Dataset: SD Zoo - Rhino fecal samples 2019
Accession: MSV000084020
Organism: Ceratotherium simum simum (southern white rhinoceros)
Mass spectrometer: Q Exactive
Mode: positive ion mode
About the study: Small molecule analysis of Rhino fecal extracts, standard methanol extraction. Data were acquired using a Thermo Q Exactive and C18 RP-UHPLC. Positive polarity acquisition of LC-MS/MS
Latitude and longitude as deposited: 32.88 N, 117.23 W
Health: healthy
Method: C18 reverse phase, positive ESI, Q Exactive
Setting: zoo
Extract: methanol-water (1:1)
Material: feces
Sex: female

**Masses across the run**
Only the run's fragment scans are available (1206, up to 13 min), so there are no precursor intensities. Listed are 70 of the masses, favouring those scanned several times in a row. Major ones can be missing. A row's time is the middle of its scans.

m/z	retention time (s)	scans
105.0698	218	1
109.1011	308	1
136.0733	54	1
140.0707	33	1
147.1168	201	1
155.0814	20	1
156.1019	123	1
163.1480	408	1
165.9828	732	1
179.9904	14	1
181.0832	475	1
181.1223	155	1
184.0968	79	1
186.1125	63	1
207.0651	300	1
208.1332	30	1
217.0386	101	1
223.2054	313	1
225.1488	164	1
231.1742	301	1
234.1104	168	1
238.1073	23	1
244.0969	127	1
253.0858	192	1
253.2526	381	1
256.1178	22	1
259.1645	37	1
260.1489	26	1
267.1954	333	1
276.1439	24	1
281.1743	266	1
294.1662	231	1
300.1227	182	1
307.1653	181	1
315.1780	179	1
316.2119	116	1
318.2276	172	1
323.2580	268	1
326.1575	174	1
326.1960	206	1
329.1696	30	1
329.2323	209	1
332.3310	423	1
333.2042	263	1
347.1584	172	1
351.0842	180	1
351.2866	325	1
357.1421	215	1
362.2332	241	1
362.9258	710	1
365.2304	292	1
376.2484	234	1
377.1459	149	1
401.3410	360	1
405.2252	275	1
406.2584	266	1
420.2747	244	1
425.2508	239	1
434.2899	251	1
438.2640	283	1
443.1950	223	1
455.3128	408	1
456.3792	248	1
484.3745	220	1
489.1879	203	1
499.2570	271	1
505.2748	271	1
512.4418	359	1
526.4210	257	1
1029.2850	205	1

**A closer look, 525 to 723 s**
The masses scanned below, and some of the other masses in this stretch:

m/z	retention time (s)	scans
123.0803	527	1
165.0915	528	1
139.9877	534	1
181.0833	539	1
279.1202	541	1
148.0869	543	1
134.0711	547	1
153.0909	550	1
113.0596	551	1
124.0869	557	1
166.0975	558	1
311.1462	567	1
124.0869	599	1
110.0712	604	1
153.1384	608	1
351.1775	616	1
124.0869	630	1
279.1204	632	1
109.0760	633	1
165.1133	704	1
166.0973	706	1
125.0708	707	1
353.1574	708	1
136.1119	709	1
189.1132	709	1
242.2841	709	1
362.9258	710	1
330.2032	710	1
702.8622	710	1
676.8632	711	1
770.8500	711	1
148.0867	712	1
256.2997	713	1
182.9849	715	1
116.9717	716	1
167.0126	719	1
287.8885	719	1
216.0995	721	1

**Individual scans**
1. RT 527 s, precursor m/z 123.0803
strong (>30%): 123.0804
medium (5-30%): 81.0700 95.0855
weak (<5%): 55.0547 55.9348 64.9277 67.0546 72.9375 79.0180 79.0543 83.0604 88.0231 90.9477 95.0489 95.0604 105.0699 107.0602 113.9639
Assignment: Composition C8H11O+; not identified further.
Annotated peaks: 55.0547 C4H7+ | 67.0546 C5H7+ | 79.0180 C5H3O+ | 79.0543 C6H7+ | 81.0700 C6H9+ | 95.0489 C6H7O+ | 95.0855 C7H11+ | 105.0699 C8H9+ | 123.0804 precursor

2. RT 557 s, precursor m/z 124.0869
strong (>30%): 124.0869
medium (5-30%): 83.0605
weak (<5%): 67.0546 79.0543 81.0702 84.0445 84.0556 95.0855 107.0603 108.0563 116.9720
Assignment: Composition C6H10N3+; not identified further. Class: Diazines.
Annotated peaks: 67.0546 C5H7+ | 83.0605 C4H7N2+ | 84.0556 C3H6N3+ | 107.0603 C6H7N2+ | 108.0563 C5H6N3+ | 124.0869 precursor

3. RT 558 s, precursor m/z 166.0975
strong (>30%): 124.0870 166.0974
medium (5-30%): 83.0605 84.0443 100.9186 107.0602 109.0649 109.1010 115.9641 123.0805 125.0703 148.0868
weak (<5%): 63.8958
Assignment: C8H12N3O+; most likely C8H11N3O as [M+H]+. No structure assigned.
Annotated peaks: 83.0605 C4H7N2+ | 84.0443 C4H6NO+ | 107.0602 C6H7N2+ | 109.0649 C7H9O+ | 124.0870 C6H10N3+ | 125.0703 C6H9N2O+ | 148.0868 C8H10N3+ | 166.0974 precursor

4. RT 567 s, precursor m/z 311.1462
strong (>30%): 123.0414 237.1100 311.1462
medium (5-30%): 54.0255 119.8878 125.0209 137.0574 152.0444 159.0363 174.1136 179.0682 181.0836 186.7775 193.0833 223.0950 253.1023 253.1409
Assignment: C14H24NaO6+; most likely C14H24O6 as [M+Na]+. No structure assigned.
Annotated peaks: 123.0414 C5H8NaO2+ | 125.0209 C4H6NaO3+ | 137.0574 C6H10NaO2+ | 179.0682 C8H12NaO3+ | 181.0836 C8H14NaO3+ | 193.0833 C9H14NaO3+ | 223.0950 C10H16NaO4+ | 237.1100 C11H18NaO4+ | 253.1409 C12H22NaO4+ | 311.1462 precursor

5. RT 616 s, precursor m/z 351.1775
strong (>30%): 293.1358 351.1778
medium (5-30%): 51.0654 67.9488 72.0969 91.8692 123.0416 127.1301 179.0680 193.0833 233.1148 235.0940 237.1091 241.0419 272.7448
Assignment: C17H28NaO6+; most likely C17H28O6 as [M+Na]+. No structure assigned.
Annotated peaks: 123.0416 C5H8NaO2+ | 179.0680 C8H12NaO3+ | 193.0833 C9H14NaO3+ | 233.1148 C12H18NaO3+ | 235.0940 C11H16NaO4+ | 237.1091 C11H18NaO4+ | 293.1358 C14H22NaO5+ | 351.1778 precursor
Ranked candidates for C17H28O6 [M+Na]+: CC(=O)OC1C2OC(C)(C)OC2CCC12OC(C)(C)OC2(C)C: 0.12 | CC(C)C=CC1(O)C(C2COC(C)(C)O2)OC2OC(C)(C)OC21: 0.05 | not listed: 0.83

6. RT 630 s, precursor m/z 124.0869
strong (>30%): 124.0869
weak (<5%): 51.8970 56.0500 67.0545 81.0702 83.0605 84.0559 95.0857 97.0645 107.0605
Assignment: Composition C6H10N3+; not identified further. Class: Diazines.
Annotated peaks: 56.0500 C3H6N+ | 67.0545 C5H7+ | 83.0605 C4H7N2+ | 84.0559 C3H6N3+ | 107.0605 C6H7N2+ | 124.0869 precursor

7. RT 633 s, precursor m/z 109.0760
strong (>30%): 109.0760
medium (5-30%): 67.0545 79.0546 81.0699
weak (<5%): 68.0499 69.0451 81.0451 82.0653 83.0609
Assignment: C6H9N2+; most likely C6H8N2 as [M+H]+. No structure assigned.
Annotated peaks: 67.0545 C5H7+ | 68.0499 C4H6N+ | 69.0451 C3H5N2+ | 81.0451 C4H5N2+ | 82.0653 C5H8N+ | 83.0609 C4H7N2+ | 109.0760 precursor
Ranked candidates for C6H8N2 [M+H]+: 2,6-dimethylpyrazine, Cc1cncc(C)n1: 0.14 | 2,5-dimethylpyrazine, Cc1cnc(C)cn1: 0.05 | not listed: 0.81

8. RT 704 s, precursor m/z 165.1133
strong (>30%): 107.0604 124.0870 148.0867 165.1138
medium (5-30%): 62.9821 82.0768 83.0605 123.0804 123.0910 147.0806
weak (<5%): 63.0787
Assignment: Composition C8H13N4+; not identified further.
Annotated peaks: 83.0605 C4H7N2+ | 107.0604 C6H7N2+ | 123.0910 C7H11N2+ | 124.0870 C6H10N3+ | 148.0867 C8H10N3+ | 165.1138 precursor

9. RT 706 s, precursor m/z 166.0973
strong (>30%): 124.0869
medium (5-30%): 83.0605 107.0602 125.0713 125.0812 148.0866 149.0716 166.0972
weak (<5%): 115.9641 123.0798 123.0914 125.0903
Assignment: Composition C8H12N3O+; not identified further.
Annotated peaks: 83.0605 C4H7N2+ | 107.0602 C6H7N2+ | 124.0869 C6H10N3+ | 125.0713 C6H9N2O+ | 148.0866 C8H10N3+ | 149.0716 C8H9N2O+ | 166.0972 precursor

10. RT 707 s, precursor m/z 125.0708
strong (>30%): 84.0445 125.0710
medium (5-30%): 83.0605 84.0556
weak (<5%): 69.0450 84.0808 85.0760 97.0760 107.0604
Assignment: Composition C6H9N2O+; not identified further. Class: Diazines.
Annotated peaks: 83.0605 C4H7N2+ | 84.0445 C4H6NO+ | 107.0604 C6H7N2+ | 125.0710 precursor

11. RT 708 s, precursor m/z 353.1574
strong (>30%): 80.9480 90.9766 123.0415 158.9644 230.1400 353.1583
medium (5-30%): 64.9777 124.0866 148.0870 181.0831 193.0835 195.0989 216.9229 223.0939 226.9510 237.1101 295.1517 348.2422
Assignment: Fragments with one fitting formula: 148.0870 C8H10N3+, 124.0866 C6H10N3+. No formula scored well. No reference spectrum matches.

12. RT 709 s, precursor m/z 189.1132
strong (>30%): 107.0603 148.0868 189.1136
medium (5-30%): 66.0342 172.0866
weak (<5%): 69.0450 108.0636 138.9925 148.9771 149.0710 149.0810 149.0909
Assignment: Composition C10H13N4+; not identified further.
Annotated peaks: 66.0342 C4H4N+ | 107.0603 C6H7N2+ | 148.0868 C8H10N3+ | 172.0866 C10H10N3+ | 189.1136 precursor

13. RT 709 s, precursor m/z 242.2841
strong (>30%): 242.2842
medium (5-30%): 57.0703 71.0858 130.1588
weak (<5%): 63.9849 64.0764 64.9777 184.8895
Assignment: Composition C16H36N+; not identified further. Class: Organonitrogen compounds.
Annotated peaks: 57.0703 C4H9+ | 71.0858 C5H11+ | 130.1588 C8H20N+ | 242.2842 precursor

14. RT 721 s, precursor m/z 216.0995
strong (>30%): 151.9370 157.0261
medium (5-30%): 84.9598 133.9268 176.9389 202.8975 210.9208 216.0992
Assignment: Composition C11H15NNaO2+; not identified further. Another ion of the same compound would help confirm this.
Annotated peaks: 157.0261 C8H6NaO2+ | 216.0992 precursor

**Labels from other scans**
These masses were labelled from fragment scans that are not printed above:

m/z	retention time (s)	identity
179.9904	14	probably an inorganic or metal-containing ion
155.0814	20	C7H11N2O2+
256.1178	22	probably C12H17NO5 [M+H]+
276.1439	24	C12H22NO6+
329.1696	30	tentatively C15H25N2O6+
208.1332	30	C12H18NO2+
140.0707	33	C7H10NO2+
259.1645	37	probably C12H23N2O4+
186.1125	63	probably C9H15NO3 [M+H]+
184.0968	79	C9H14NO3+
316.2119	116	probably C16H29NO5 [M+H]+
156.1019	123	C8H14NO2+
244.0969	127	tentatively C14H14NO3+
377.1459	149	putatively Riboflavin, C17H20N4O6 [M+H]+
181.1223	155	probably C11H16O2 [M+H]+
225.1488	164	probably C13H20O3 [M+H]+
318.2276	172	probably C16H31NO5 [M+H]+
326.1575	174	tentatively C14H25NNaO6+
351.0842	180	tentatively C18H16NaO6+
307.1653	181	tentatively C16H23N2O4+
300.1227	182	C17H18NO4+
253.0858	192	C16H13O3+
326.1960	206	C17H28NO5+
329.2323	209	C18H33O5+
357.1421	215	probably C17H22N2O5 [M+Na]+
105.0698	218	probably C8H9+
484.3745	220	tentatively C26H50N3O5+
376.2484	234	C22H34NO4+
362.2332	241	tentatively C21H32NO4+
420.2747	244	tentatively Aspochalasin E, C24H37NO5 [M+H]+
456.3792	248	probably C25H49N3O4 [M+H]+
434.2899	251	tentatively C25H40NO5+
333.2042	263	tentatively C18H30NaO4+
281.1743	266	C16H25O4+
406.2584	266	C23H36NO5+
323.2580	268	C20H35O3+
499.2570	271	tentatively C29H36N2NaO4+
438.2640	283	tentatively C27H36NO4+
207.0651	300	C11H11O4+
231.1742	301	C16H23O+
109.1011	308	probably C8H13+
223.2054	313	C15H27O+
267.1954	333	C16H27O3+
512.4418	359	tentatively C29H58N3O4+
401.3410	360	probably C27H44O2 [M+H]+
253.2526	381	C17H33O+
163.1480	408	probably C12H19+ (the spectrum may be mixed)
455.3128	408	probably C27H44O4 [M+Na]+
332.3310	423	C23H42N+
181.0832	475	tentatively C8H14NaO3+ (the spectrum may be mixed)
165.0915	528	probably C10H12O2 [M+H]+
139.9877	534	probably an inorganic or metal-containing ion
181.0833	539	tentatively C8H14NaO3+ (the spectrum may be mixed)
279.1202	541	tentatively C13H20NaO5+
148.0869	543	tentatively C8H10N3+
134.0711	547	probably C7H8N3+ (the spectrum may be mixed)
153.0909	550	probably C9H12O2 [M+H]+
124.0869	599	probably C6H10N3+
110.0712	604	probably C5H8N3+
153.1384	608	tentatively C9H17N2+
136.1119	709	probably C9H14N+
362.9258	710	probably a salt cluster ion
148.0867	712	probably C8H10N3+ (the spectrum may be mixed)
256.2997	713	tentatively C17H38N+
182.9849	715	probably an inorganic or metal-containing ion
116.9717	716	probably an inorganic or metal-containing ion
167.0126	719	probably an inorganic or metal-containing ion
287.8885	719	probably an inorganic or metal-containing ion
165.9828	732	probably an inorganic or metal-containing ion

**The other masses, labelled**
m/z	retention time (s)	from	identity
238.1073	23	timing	probably [M+H-H2O]+ of the molecule that gives 256.1178 (C12H17NO5)
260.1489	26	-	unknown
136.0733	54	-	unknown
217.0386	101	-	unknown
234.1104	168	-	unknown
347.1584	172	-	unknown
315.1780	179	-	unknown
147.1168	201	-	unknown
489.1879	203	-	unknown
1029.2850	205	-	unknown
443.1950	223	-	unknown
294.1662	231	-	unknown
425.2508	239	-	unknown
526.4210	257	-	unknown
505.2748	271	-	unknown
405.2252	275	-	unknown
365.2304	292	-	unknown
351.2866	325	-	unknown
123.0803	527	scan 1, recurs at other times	C8H11O+ (perhaps background, or a peak's tail)
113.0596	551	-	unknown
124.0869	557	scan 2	C6H10N3+
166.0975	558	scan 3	probably C8H11N3O [M+H]+
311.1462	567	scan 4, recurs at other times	probably C14H24O6 [M+Na]+ (perhaps background, or a peak's tail)
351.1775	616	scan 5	probably C17H28O6 [M+Na]+
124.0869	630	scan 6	C6H10N3+
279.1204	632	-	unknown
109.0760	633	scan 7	probably C6H8N2 [M+H]+
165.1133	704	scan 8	C8H13N4+
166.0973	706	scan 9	C8H12N3O+
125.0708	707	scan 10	C6H9N2O+
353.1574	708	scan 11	unknown
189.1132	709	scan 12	C10H13N4+
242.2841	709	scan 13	C16H36N+
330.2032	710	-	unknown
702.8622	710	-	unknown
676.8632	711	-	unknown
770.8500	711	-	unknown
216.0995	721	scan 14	probably C11H15NNaO2+

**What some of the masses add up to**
- At 22 s, 2 masses probably come from one molecule, C12H17NO5: 256.1178 [M+H]+ and 238.1073 [M+H-H2O]+.